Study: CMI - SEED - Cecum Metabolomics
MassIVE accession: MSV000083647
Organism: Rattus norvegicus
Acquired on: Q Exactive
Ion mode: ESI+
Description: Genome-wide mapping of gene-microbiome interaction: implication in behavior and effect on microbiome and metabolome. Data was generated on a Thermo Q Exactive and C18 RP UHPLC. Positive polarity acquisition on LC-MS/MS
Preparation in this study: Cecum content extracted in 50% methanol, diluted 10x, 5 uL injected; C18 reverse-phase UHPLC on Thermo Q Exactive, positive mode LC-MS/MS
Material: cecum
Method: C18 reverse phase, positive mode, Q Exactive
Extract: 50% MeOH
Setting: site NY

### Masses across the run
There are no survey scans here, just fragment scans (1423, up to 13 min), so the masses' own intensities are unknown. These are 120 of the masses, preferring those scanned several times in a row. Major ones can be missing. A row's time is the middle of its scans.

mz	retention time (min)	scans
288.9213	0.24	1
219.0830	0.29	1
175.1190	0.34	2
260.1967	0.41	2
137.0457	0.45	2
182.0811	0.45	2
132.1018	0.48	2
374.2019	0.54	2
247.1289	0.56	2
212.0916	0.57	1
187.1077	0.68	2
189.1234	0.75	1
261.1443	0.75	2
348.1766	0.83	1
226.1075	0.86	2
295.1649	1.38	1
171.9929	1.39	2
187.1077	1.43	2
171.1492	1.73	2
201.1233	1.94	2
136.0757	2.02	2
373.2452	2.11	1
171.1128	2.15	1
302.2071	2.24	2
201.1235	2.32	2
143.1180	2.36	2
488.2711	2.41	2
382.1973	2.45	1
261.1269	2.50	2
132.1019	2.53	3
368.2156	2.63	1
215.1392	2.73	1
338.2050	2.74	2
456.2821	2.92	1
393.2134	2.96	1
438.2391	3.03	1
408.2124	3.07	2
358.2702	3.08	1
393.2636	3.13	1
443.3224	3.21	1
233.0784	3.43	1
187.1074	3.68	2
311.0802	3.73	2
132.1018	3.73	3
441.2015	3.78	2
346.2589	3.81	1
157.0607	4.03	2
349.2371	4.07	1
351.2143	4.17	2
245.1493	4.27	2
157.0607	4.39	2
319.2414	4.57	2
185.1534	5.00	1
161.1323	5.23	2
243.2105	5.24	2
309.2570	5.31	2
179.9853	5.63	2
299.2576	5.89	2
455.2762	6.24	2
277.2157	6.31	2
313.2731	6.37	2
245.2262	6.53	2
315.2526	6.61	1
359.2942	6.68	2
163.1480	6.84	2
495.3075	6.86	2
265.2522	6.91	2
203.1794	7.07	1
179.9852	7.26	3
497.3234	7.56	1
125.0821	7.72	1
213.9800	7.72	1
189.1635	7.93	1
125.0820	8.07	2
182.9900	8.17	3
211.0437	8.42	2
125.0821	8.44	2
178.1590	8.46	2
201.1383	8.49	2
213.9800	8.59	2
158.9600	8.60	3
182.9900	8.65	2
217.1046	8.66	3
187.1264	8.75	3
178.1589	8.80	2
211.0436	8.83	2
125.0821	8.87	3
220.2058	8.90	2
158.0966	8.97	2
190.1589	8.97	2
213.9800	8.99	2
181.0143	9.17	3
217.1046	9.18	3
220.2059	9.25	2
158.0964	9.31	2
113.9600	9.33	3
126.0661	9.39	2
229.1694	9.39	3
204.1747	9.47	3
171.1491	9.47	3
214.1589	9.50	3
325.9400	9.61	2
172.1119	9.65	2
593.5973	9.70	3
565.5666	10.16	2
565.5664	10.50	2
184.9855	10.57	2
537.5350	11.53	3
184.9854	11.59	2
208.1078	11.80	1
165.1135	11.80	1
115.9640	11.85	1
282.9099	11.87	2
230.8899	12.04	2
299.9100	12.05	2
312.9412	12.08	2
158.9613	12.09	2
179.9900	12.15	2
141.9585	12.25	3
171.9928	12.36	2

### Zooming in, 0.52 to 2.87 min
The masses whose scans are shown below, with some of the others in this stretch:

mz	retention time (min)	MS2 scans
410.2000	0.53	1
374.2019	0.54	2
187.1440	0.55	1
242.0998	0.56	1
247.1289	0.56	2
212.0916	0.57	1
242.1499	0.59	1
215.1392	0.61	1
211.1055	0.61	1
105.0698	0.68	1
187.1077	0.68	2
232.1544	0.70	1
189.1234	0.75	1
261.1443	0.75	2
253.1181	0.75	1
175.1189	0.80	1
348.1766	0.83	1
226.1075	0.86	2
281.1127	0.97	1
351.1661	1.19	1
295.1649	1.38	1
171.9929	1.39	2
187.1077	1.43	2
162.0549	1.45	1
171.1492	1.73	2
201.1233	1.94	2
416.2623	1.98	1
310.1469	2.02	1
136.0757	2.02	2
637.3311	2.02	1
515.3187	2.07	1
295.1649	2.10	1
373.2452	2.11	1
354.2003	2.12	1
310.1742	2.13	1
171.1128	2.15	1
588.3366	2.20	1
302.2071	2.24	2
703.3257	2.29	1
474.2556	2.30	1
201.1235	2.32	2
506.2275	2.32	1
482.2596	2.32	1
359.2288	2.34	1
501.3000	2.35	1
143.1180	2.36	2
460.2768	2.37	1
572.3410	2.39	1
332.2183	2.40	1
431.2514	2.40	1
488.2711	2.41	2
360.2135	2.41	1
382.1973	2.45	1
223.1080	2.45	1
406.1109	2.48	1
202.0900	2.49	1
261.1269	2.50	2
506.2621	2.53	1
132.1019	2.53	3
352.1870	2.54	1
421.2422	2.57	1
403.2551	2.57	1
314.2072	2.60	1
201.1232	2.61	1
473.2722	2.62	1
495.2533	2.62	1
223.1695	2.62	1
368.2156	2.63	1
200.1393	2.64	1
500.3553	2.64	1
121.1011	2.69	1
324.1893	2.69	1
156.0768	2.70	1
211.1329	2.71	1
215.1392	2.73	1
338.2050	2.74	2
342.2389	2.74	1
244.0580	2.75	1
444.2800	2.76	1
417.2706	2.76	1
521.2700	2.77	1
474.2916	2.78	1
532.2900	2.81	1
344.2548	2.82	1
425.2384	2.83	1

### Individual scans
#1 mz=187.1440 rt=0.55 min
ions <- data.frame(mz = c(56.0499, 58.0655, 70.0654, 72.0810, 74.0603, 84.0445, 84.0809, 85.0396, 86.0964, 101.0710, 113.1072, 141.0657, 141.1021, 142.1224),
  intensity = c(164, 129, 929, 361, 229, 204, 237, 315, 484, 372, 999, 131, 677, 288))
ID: Ion formula probably C9H19N2O2+. May be an in-source fragment.
Assigned peaks:
  m/z 56.0499 C3H6N+
  m/z 58.0655 C3H8N+
  m/z 70.0654 C4H8N+
  m/z 72.0810 C4H10N+
  m/z 74.0603 C3H8NO+
  m/z 84.0445 C4H6NO+
  m/z 84.0809 C5H10N+
  m/z 85.0396 C3H5N2O+
  m/z 86.0964 C5H12N+
  m/z 101.0710 C4H9N2O+
  m/z 113.1072 C6H13N2+
  m/z 141.1021 C7H13N2O+
  m/z 142.1224 C8H16NO+

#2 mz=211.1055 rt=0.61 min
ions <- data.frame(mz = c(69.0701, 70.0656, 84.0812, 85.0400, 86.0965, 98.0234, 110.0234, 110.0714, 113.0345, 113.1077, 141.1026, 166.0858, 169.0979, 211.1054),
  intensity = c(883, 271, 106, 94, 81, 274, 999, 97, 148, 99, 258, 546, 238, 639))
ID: Likely formula C8H16N2O3 ([M+Na]+, ion C8H16N2NaO3+). Class: Carboxylic acids and derivatives. Another ion of the same compound would help confirm this.
Assigned peaks:
  m/z 69.0701 C5H9+
  m/z 70.0656 C4H8N+
  m/z 84.0812 C5H10N+
  m/z 85.0400 C3H5N2O+
  m/z 86.0965 C5H12N+
  m/z 98.0234 C4H4NO2+
  m/z 110.0234 C5H4NO2+
  m/z 113.0345 C4H5N2O2+
  m/z 113.1077 C6H13N2+
  m/z 141.1026 C7H13N2O+
  m/z 169.0979 C8H13N2O2+
  m/z 211.1054 precursor

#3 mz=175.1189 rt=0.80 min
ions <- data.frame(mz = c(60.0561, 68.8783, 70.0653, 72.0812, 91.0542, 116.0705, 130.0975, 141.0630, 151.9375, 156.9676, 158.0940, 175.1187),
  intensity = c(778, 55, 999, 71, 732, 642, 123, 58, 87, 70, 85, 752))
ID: Tentatively Arginine, NC(N)=NCCCC(N)C(=O)O (C6H14N4O2, [M+H]+). Class: Carboxylic acids and derivatives.
Assigned peaks:
  m/z 70.0653 C4H8N+
  m/z 72.0812 C4H10N+
  m/z 116.0705 C5H10NO2+
  m/z 130.0975 C5H12N3O+
  m/z 175.1187 precursor
Structure candidates for C6H14N4O2 [M+H]+, most likely first:
  Arginine, NC(N)=NCCCC(N)C(=O)O, p=0.67
  none of these, p=0.33

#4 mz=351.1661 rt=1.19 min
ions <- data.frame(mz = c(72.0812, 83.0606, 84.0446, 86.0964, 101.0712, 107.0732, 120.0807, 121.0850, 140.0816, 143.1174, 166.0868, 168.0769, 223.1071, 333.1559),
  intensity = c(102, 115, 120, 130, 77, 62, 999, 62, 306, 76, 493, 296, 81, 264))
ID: Likely Gln-Gly-Phe, NC(=O)CCC(N)C(=O)NCC(=O)NC(Cc1ccccc1)C(=O)O or a close isomer (C16H22N4O5, [M+H]+). Class: Polypeptides.
Assigned peaks:
  m/z 72.0812 C4H10N+
  m/z 83.0606 C4H7N2+
  m/z 84.0446 C4H6NO+
  m/z 86.0964 C5H12N+
  m/z 101.0712 C4H9N2O+
  m/z 120.0807 C8H10N+
  m/z 140.0816 C6H10N3O+
  m/z 143.1174 C7H15N2O+
  m/z 166.0868 C9H12NO2+
  m/z 168.0769 C7H10N3O2+
  m/z 223.1071 C11H15N2O3+
  m/z 333.1559 C16H21N4O4+

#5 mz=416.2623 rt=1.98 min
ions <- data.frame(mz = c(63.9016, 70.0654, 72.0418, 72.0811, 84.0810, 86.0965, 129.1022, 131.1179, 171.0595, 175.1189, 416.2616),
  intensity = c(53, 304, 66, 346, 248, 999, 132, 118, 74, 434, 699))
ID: Low-mass fragments fit 131.1179 C6H15N2O+, 129.1022 C6H13N2O+, 86.0965 C5H12N+, 84.0810 C5H10N+, 72.0811 C4H10N+, 70.0654 C4H8N+. Often a marker: 86.0965 (leucine or isoleucine immonium), 84.0810 (lysine or pipecolate immonium), 70.0654 (proline immonium); isomers are possible. No formula scored well. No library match.

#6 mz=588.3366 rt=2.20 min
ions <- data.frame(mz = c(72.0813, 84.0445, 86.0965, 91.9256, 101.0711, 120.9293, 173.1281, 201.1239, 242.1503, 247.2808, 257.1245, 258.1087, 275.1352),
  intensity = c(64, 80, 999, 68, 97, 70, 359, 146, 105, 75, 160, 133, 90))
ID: Low-mass fragments fit 101.0711 C4H9N2O+, 86.0965 C5H12N+, 84.0445 C4H6NO+, 72.0813 C4H10N+. Often a marker: 86.0965 (leucine or isoleucine immonium); isomers are possible. No formula scored well. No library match.

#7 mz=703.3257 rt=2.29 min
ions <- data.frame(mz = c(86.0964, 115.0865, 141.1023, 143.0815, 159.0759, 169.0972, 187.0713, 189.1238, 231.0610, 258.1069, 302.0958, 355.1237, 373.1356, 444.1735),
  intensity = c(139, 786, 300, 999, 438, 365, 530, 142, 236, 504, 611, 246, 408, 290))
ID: Low-mass fragments fit 169.0972 C8H13N2O2+, 159.0759 C6H11N2O3+, 143.0815 C6H11N2O2+, 141.1023 C7H13N2O+, 115.0865 C5H11N2O+, 86.0964 C5H12N+. No formula scored well. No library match.

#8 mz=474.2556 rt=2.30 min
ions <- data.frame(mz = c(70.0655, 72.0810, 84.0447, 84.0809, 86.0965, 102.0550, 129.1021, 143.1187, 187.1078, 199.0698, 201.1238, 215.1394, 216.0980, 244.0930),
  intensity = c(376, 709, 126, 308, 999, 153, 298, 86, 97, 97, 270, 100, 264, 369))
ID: Likely formula C20H35N5O8 ([M+H]+, ion C20H36N5O8+). This scan alone may not settle the call.
Assigned peaks:
  m/z 70.0655 C4H8N+
  m/z 72.0810 C4H10N+
  m/z 84.0447 C4H6NO+
  m/z 84.0809 C5H10N+
  m/z 86.0965 C5H12N+
  m/z 102.0550 C4H8NO2+
  m/z 129.1021 C6H13N2O+
  m/z 143.1187 C7H15N2O+
  m/z 187.1078 C8H15N2O3+
  m/z 201.1238 C9H17N2O3+
  m/z 215.1394 C10H19N2O3+
  m/z 216.0980 C8H14N3O4+
  m/z 244.0930 C9H14N3O5+

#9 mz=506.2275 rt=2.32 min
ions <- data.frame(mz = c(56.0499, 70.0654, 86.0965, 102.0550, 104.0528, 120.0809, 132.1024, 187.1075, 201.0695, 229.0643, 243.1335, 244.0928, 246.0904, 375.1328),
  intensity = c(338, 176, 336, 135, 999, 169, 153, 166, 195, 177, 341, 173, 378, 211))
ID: Likely formula C20H35N5O8S ([M+H]+, ion C20H36N5O8S+). Class: Polypeptides.
Assigned peaks:
  m/z 56.0499 C3H6N+
  m/z 70.0654 C4H8N+
  m/z 86.0965 C5H12N+
  m/z 102.0550 C4H8NO2+
  m/z 104.0528 C4H10NS+
  m/z 120.0809 C8H10N+
  m/z 132.1024 C6H14NO2+
  m/z 187.1075 C8H15N2O3+
  m/z 243.1335 C11H19N2O4+
  m/z 244.0928 C9H14N3O5+
  m/z 375.1328 C14H23N4O6S+
Structure candidates for C20H35N5O8S [M+H]+, most likely first:
  CCC(C)C(NC(=O)C(CCC(=O)O)NC(=O)C(CC(N)=O)NC(=O)C(N)CCSC)C(=O)O (in silico), p=0.09
  CSCCC(N)C(=O)NC(CC(N)=O)C(=O)NC(CCC(=O)O)C(=O)NC(CC(C)C)C(=O)O (in silico), p=0.06
  none of these, p=0.85

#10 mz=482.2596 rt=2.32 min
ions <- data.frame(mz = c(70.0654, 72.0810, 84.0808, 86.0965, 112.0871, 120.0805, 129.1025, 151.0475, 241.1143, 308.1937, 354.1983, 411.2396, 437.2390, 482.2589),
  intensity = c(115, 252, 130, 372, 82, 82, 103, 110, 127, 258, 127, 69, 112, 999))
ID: Ion formula probably C20H37N5NaO7+. Another ion of the same compound would help confirm this.
Assigned peaks:
  m/z 70.0654 C4H8N+
  m/z 72.0810 C4H10N+
  m/z 84.0808 C5H10N+
  m/z 86.0965 C5H12N+
  m/z 112.0871 C5H10N3+
  m/z 120.0805 C8H10N+
  m/z 129.1025 C6H13N2O+
  m/z 151.0475 C5H8N2NaO2+
  m/z 241.1143 C6H17N4O6+
  m/z 354.1983 C12H28N5O7+
  m/z 482.2589 precursor

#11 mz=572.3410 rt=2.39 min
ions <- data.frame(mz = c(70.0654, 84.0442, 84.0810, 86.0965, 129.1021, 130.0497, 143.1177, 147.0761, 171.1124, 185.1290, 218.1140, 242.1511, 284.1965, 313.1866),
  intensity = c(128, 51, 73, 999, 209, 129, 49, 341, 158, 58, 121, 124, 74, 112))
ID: Ion formula probably C25H46N7O8+.
Assigned peaks:
  m/z 70.0654 C4H8N+
  m/z 84.0442 C4H6NO+
  m/z 84.0810 C5H10N+
  m/z 86.0965 C5H12N+
  m/z 129.1021 C6H13N2O+
  m/z 130.0497 C5H8NO3+
  m/z 143.1177 C7H15N2O+
  m/z 147.0761 C5H11N2O3+
  m/z 171.1124 C8H15N2O2+
  m/z 185.1290 C9H17N2O2+
  m/z 284.1965 C14H26N3O3+

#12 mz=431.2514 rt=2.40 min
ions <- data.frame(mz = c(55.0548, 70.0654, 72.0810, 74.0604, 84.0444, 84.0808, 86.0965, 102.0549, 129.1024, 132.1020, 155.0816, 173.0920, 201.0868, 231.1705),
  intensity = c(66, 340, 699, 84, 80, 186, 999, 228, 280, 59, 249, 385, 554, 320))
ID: Likely formula C19H34N4O7 ([M+H]+, ion C19H35N4O7+).
Assigned peaks:
  m/z 55.0548 C4H7+
  m/z 70.0654 C4H8N+
  m/z 72.0810 C4H10N+
  m/z 74.0604 C3H8NO+
  m/z 84.0444 C4H6NO+
  m/z 84.0808 C5H10N+
  m/z 86.0965 C5H12N+
  m/z 102.0549 C4H8NO2+
  m/z 129.1024 C6H13N2O+
  m/z 132.1020 C6H14NO2+
  m/z 155.0816 C7H11N2O2+
  m/z 173.0920 C7H13N2O3+
  m/z 201.0868 C8H13N2O4+
  m/z 231.1705 C11H23N2O3+

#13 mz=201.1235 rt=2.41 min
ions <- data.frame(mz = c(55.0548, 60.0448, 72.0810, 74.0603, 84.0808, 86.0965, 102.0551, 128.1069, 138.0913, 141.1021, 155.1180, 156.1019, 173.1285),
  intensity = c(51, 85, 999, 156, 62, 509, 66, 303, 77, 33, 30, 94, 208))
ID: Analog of ValylIsoleucine (CCC(C)C(NC(=O)C(N)C(C)C)C(=O)O); mass difference -30.0470, -C2H6. So [M+H]+ of C9H16N2O3. Treat the relationship as a lead only.
Assigned peaks:
  m/z 55.0548 C4H7+
  m/z 72.0810 C4H10N+
  m/z 74.0603 C3H8NO+
  m/z 84.0808 C5H10N+
  m/z 86.0965 C5H12N+
  m/z 102.0551 C4H8NO2+
  m/z 155.1180 C8H15N2O+

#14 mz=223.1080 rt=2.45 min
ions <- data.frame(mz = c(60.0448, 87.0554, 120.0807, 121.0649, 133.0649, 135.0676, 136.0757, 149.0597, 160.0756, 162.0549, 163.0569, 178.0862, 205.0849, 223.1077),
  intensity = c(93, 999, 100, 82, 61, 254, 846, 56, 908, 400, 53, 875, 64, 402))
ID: Ion formula probably C11H15N2O3+.
Assigned peaks:
  m/z 60.0448 C2H6NO+
  m/z 87.0554 C3H7N2O+
  m/z 120.0807 C8H10N+
  m/z 121.0649 C8H9O+
  m/z 133.0649 C9H9O+
  m/z 135.0676 C8H9NO+•
  m/z 136.0757 C8H10NO+
  m/z 149.0597 C9H9O2+
  m/z 160.0756 C10H10NO+
  m/z 162.0549 C9H8NO2+
  m/z 178.0862 C10H12NO2+
  m/z 223.1077 precursor

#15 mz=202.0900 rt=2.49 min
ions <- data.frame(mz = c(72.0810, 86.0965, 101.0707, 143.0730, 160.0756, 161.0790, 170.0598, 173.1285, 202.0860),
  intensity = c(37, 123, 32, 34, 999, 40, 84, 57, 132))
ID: Low-mass fragments fit 86.0965 C5H12N+. No formula scored well. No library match.

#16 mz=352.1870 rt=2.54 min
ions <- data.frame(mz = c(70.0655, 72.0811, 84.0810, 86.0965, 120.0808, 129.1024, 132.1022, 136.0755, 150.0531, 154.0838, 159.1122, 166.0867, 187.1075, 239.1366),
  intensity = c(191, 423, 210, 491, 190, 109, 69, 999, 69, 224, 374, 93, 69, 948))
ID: [M+H]+ of C17H25N3O5; a weak lead is Val-Ser-Phe, CC(C)C(N)C(=O)NC(CO)C(=O)NC(Cc1ccccc1)C(=O)O or something close to it. Class: Polypeptides.
Assigned peaks:
  m/z 70.0655 C4H8N+
  m/z 72.0811 C4H10N+
  m/z 84.0810 C5H10N+
  m/z 86.0965 C5H12N+
  m/z 120.0808 C8H10N+
  m/z 129.1024 C6H13N2O+
  m/z 132.1022 C6H14NO2+
  m/z 136.0755 C8H10NO+
  m/z 159.1122 C7H15N2O2+
  m/z 166.0867 C9H12NO2+
  m/z 187.1075 C8H15N2O3+

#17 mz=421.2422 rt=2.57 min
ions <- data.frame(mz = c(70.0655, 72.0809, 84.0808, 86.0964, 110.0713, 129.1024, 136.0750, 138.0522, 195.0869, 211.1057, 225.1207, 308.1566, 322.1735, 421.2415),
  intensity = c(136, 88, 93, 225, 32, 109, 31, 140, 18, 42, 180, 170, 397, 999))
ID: Likely formula C19H34N4O5 ([M+Na]+, ion C19H34N4NaO5+). Class: Polypeptides.
Assigned peaks:
  m/z 70.0655 C4H8N+
  m/z 72.0809 C4H10N+
  m/z 84.0808 C5H10N+
  m/z 86.0964 C5H12N+
  m/z 110.0713 C5H8N3+
  m/z 129.1024 C6H13N2O+
  m/z 136.0750 C8H10NO+
  m/z 138.0522 C5H9NNaO2+
  m/z 195.0869 C8H11N4O2+
  m/z 211.1057 C8H16N2NaO3+
  m/z 225.1207 C9H18N2NaO3+
  m/z 322.1735 C14H25N3NaO4+
  m/z 421.2415 precursor
Structure candidates for C19H34N4O5 [M+Na]+, most likely first:
  CCC(C)C(N)C(=O)NC(C)C(=O)N1CCCC1C(=O)NC(C(=O)O)C(C)C (in silico), p=0.09
  CC(C)CC(N)C(=O)NC(C)C(=O)N1CCCC1C(=O)NC(C(=O)O)C(C)C (in silico), p=0.05
  none of these, p=0.86

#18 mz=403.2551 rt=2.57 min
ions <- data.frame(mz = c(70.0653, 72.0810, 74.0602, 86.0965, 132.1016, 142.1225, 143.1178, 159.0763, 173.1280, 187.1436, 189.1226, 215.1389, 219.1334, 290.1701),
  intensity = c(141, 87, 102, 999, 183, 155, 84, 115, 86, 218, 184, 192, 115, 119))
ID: Likely formula C18H34N4O6 ([M+H]+, ion C18H35N4O6+). Class: Polypeptides.
Assigned peaks:
  m/z 70.0653 C4H8N+
  m/z 72.0810 C4H10N+
  m/z 74.0602 C3H8NO+
  m/z 86.0965 C5H12N+
  m/z 132.1016 C6H14NO2+
  m/z 142.1225 C8H16NO+
  m/z 143.1178 C7H15N2O+
  m/z 159.0763 C6H11N2O3+
  m/z 173.1280 C8H17N2O2+
  m/z 187.1436 C9H19N2O2+
  m/z 189.1226 C8H17N2O3+
  m/z 215.1389 C10H19N2O3+
  m/z 219.1334 C9H19N2O4+
  m/z 290.1701 C12H24N3O5+

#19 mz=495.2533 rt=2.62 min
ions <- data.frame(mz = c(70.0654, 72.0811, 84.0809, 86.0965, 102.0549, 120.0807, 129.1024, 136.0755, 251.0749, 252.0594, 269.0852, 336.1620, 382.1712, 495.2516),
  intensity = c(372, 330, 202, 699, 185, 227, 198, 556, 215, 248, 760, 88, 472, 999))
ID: Likely formula C20H36N6O7 ([M+Na]+, ion C20H36N6NaO7+). Class: Polypeptides. Another ion of the same compound would help confirm this.
Assigned peaks:
  m/z 70.0654 C4H8N+
  m/z 72.0811 C4H10N+
  m/z 84.0809 C5H10N+
  m/z 86.0965 C5H12N+
  m/z 102.0549 C4H8NO2+
  m/z 120.0807 C8H10N+
  m/z 129.1024 C6H13N2O+
  m/z 136.0755 C8H10NO+
  m/z 251.0749 C8H12N4NaO4+
  m/z 252.0594 C8H11N3NaO5+
  m/z 269.0852 C8H14N4NaO5+
  m/z 495.2516 precursor

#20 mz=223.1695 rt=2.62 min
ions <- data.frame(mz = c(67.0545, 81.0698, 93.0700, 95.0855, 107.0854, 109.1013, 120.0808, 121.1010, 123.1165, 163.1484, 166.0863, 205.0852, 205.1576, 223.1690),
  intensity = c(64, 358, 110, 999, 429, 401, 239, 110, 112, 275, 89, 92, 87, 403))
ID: Mass differences fit C2H4O2 to 163.1484. Candidate ion formulas, none certain: C14H23O2+ 0.86. Under C14H23O2+: fragments: 163.1484 C12H19+, 123.1165 C9H15+, 121.1010 C9H13+, 109.1013 C8H13+, 107.0854 C8H11+, 95.0855 C7H11+, 93.0700 C7H9+, 81.0698 C6H9+, 67.0545 C5H7+. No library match.

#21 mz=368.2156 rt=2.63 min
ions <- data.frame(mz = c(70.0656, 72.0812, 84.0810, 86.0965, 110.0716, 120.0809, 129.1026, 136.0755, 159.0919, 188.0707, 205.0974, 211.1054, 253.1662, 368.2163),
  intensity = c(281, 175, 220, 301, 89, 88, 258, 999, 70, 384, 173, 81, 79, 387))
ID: Ion formula probably C16H31N3NaO5+. This scan alone may not settle the call.
Assigned peaks:
  m/z 70.0656 C4H8N+
  m/z 72.0812 C4H10N+
  m/z 84.0810 C5H10N+
  m/z 86.0965 C5H12N+
  m/z 110.0716 C5H8N3+
  m/z 120.0809 C8H10N+
  m/z 129.1026 C6H13N2O+
  m/z 136.0755 C8H10NO+
  m/z 159.0919 C10H11N2+
  m/z 188.0707 C11H10NO2+
  m/z 211.1054 C8H16N2NaO3+
  m/z 368.2163 precursor

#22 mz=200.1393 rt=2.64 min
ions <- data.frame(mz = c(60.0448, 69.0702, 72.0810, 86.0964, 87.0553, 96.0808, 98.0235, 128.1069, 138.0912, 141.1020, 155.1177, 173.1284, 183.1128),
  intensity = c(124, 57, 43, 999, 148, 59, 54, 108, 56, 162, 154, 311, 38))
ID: Ion formula C9H18N3O2+; adduct and structure open. Class: Carboxylic acids and derivatives.
Assigned peaks:
  m/z 60.0448 C2H6NO+
  m/z 69.0702 C5H9+
  m/z 72.0810 C4H10N+
  m/z 86.0964 C5H12N+
  m/z 87.0553 C3H7N2O+
  m/z 96.0808 C6H10N+
  m/z 98.0235 C4H4NO2+
  m/z 128.1069 C7H14NO+
  m/z 138.0912 C8H12NO+
  m/z 141.1020 C7H13N2O+
  m/z 155.1177 C8H15N2O+
  m/z 173.1284 C8H17N2O2+

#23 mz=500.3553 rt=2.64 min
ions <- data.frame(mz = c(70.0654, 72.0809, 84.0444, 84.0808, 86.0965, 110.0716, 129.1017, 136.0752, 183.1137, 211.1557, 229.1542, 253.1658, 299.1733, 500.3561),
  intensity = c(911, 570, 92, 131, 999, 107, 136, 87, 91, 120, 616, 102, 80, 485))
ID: Likely formula C23H45N7O5 ([M+H]+, ion C23H46N7O5+).
Assigned peaks:
  m/z 70.0654 C4H8N+
  m/z 72.0809 C4H10N+
  m/z 84.0444 C4H6NO+
  m/z 84.0808 C5H10N+
  m/z 86.0965 C5H12N+
  m/z 110.0716 C5H8N3+
  m/z 129.1017 C6H13N2O+
  m/z 136.0752 C8H10NO+
  m/z 183.1137 C9H15N2O2+
  m/z 211.1557 C10H19N4O+
  m/z 229.1542 C11H21N2O3+
  m/z 253.1658 C12H21N4O2+
  m/z 500.3561 precursor

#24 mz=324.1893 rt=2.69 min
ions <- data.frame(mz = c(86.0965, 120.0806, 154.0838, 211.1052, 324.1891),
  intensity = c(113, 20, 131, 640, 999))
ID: Likely formula C14H27N3O4 ([M+Na]+, ion C14H27N3NaO4+).
Assigned peaks:
  m/z 86.0965 C5H12N+
  m/z 154.0838 C6H13NNaO2+
  m/z 211.1052 C8H16N2NaO3+
  m/z 324.1891 precursor

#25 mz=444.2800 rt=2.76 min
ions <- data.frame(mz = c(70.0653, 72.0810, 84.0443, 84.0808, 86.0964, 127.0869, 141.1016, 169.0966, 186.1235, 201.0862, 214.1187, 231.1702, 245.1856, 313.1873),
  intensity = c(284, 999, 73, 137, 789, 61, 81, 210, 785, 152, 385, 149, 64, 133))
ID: Likely formula C20H37N5O6 ([M+H]+, ion C20H38N5O6+).
Assigned peaks:
  m/z 70.0653 C4H8N+
  m/z 72.0810 C4H10N+
  m/z 84.0443 C4H6NO+
  m/z 84.0808 C5H10N+
  m/z 86.0964 C5H12N+
  m/z 127.0869 C6H11N2O+
  m/z 141.1016 C7H13N2O+
  m/z 169.0966 C8H13N2O2+
  m/z 186.1235 C8H16N3O2+
  m/z 201.0862 C8H13N2O4+
  m/z 214.1187 C9H16N3O3+
  m/z 231.1702 C11H23N2O3+
  m/z 245.1856 C12H25N2O3+
  m/z 313.1873 C14H25N4O4+

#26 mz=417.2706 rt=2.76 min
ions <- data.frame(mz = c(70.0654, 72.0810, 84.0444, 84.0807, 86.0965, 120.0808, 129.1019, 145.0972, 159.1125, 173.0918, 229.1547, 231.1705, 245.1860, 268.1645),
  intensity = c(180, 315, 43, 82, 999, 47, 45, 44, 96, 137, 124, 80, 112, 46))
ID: Likely formula C19H36N4O6 ([M+H]+, ion C19H37N4O6+). Class: Polypeptides.
Assigned peaks:
  m/z 70.0654 C4H8N+
  m/z 72.0810 C4H10N+
  m/z 84.0444 C4H6NO+
  m/z 84.0807 C5H10N+
  m/z 86.0965 C5H12N+
  m/z 120.0808 C8H10N+
  m/z 129.1019 C6H13N2O+
  m/z 145.0972 C6H13N2O2+
  m/z 159.1125 C7H15N2O2+
  m/z 173.0918 C7H13N2O3+
  m/z 229.1547 C11H21N2O3+
  m/z 231.1705 C11H23N2O3+
  m/z 245.1860 C12H25N2O3+
  m/z 268.1645 C13H22N3O3+
Structure candidates for C19H36N4O6 [M+H]+, most likely first:
  CCC(C)C(NC(=O)C(CC(C)C)NC(=O)C(NC(=O)C(C)N)C(C)O)C(=O)O (in silico), p=0.07
  CCC(C)C(NC(=O)C(NC(=O)C(C)N)C(C)O)C(=O)NC(CC(C)C)C(=O)O (in silico), p=0.04
  CCC(C)C(NC(=O)C(NC(=O)C(NC(=O)C(C)N)C(C)O)C(C)CC)C(=O)O (in silico), p=0.03
  none of these, p=0.86

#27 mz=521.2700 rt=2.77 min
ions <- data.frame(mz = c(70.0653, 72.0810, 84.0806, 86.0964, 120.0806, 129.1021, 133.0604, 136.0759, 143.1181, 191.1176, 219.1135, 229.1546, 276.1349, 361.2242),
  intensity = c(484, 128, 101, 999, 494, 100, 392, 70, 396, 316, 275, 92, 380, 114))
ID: Likely formula C24H36N6O7 ([M+H]+, ion C24H37N6O7+). Class: Polypeptides.
Assigned peaks:
  m/z 70.0653 C4H8N+
  m/z 72.0810 C4H10N+
  m/z 84.0806 C5H10N+
  m/z 86.0964 C5H12N+
  m/z 120.0806 C8H10N+
  m/z 129.1021 C6H13N2O+
  m/z 133.0604 C4H9N2O3+
  m/z 136.0759 C8H10NO+
  m/z 143.1181 C7H15N2O+
  m/z 191.1176 C11H15N2O+
  m/z 219.1135 C12H15N2O2+
  m/z 229.1546 C11H21N2O3+
  m/z 276.1349 C14H18N3O3+
  m/z 361.2242 C19H29N4O3+
Structure candidates for C24H36N6O7 [M+H]+, most likely first:
  CCC(C)C(NC(=O)CNC(=O)C(Cc1ccccc1)NC(=O)C(C)N)C(=O)NC(CC(N)=O)C(=O)O, p=0.45
  none of these, p=0.55

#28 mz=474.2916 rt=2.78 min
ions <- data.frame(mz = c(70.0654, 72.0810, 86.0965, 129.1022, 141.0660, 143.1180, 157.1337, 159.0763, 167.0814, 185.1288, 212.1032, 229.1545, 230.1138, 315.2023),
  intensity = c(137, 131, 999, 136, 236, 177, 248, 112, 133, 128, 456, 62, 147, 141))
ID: Likely formula C21H39N5O7 ([M+H]+, ion C21H40N5O7+).
Assigned peaks:
  m/z 70.0654 C4H8N+
  m/z 72.0810 C4H10N+
  m/z 86.0965 C5H12N+
  m/z 129.1022 C6H13N2O+
  m/z 141.0660 C6H9N2O2+
  m/z 143.1180 C7H15N2O+
  m/z 157.1337 C8H17N2O+
  m/z 159.0763 C6H11N2O3+
  m/z 167.0814 C8H11N2O2+
  m/z 185.1288 C9H17N2O2+
  m/z 212.1032 C9H14N3O3+
  m/z 229.1545 C11H21N2O3+
  m/z 230.1138 C9H16N3O4+
  m/z 315.2023 C14H27N4O4+

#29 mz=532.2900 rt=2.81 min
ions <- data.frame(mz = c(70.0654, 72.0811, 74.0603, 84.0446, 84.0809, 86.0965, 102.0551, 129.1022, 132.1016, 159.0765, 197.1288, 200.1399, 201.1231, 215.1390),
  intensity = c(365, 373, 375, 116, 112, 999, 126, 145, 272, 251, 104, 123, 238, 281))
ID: Low-mass fragments fit 159.0765 C6H11N2O3+, 132.1016 C6H14NO2+, 129.1022 C6H13N2O+, 102.0551 C4H8NO2+, 86.0965 C5H12N+, 84.0809 C5H10N+, 84.0446 C4H6NO+, 74.0603 C3H8NO+, 72.0811 C4H10N+, 70.0654 C4H8N+. Often a marker: 86.0965 (leucine or isoleucine immonium), 70.0654 (proline immonium); isomers are possible. No formula scored well. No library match.

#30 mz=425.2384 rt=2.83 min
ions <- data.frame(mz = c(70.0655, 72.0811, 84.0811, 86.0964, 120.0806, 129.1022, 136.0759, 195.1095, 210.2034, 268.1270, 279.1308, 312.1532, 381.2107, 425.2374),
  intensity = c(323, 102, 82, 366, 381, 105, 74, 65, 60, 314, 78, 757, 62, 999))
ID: Ion formula probably C18H34N4NaO6+. Another ion of the same compound would help confirm this.
Assigned peaks:
  m/z 70.0655 C4H8N+
  m/z 72.0811 C4H10N+
  m/z 84.0811 C5H10N+
  m/z 86.0964 C5H12N+
  m/z 120.0806 C8H10N+
  m/z 129.1022 C6H13N2O+
  m/z 136.0759 C8H10NO+
  m/z 268.1270 C10H19N3NaO4+
  m/z 312.1532 C12H23N3NaO5+
  m/z 381.2107 C16H30N4NaO5+
  m/z 425.2374 precursor

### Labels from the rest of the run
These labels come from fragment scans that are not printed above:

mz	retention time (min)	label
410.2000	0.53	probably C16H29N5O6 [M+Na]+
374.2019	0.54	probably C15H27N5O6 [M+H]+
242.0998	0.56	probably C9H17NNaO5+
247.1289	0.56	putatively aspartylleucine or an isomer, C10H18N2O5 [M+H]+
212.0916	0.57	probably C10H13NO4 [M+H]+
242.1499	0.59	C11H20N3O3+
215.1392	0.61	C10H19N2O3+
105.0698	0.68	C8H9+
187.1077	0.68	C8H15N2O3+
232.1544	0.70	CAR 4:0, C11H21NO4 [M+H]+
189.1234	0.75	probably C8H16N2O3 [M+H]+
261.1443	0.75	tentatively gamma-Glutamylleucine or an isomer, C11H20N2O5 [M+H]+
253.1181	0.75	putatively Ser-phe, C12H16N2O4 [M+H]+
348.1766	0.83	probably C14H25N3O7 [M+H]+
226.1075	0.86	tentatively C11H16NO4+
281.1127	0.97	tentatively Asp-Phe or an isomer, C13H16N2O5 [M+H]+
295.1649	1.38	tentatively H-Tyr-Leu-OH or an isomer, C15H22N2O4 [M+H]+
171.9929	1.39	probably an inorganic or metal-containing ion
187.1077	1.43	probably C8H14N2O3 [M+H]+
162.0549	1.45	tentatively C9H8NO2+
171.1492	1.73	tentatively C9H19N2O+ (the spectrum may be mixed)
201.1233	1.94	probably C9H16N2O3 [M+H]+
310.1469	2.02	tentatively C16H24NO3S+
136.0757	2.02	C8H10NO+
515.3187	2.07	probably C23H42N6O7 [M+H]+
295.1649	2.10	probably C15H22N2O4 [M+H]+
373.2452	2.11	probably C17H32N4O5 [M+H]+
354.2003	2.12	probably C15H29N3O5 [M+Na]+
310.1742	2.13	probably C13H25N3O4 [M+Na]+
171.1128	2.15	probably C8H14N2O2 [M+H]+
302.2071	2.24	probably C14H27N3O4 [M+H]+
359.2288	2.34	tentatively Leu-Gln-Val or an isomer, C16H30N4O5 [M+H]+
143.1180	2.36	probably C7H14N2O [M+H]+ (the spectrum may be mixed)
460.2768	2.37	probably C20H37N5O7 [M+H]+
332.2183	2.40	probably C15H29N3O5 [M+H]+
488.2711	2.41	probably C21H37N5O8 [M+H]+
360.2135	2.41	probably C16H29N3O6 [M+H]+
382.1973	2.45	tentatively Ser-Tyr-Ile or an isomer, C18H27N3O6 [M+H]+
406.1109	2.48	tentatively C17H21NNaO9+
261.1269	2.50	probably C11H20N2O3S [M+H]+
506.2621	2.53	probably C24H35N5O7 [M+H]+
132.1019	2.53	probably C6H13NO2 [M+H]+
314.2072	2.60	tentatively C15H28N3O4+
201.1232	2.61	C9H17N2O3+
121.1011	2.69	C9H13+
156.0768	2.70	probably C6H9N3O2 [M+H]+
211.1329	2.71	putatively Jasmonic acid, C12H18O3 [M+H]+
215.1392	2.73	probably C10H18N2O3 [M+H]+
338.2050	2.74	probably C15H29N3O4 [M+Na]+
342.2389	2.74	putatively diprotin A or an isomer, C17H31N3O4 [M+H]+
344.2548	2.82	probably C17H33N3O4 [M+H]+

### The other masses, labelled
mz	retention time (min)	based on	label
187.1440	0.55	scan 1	tentatively C9H19N2O2+
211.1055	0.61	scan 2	probably C8H16N2O3 [M+Na]+
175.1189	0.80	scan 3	tentatively Arginine, C6H14N4O2 [M+H]+
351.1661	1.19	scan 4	likely Gln-Gly-Phe or an isomer, C16H22N4O5 [M+H]+
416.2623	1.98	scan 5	no label
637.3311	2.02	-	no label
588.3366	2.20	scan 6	no label
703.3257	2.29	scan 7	no label
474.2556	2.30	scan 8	probably C20H35N5O8 [M+H]+
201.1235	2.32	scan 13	probably C9H16N2O3 [M+H]+
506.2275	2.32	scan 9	probably C20H35N5O8S [M+H]+
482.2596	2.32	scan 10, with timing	probably [M+Na]+ of the molecule that gives 460.2768 (C20H37N5O7)
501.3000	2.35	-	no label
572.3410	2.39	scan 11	tentatively C25H46N7O8+
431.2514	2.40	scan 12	probably C19H34N4O7 [M+H]+
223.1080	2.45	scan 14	tentatively C11H15N2O3+
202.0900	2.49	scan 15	no label
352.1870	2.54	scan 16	tentatively Val-Ser-Phe or an isomer, C17H25N3O5 [M+H]+
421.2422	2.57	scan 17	probably C19H34N4O5 [M+Na]+
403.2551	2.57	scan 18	probably C18H34N4O6 [M+H]+
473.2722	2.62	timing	probably [M+H]+ of the molecule that gives 495.2533 (C20H36N6O7)
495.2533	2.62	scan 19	probably C20H36N6O7 [M+Na]+
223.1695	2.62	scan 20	no label
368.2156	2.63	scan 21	tentatively C16H31N3NaO5+
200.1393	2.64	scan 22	C9H18N3O2+
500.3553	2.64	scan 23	probably C23H45N7O5 [M+H]+
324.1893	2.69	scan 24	probably C14H27N3O4 [M+Na]+
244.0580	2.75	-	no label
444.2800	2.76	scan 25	probably C20H37N5O6 [M+H]+
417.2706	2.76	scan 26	probably C19H36N4O6 [M+H]+
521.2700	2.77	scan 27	probably C24H36N6O7 [M+H]+
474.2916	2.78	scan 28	probably C21H39N5O7 [M+H]+
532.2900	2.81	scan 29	no label
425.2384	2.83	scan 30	tentatively C18H34N4NaO6+

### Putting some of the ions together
- At 2.37 min, 2 masses probably come from one molecule, C20H37N5O7: 460.2768 [M+H]+ and 482.2596 [M+Na]+.
- At 2.62 min, 2 masses probably come from one molecule, C20H36N6O7: 495.2533 [M+Na]+ and 473.2722 [M+H]+.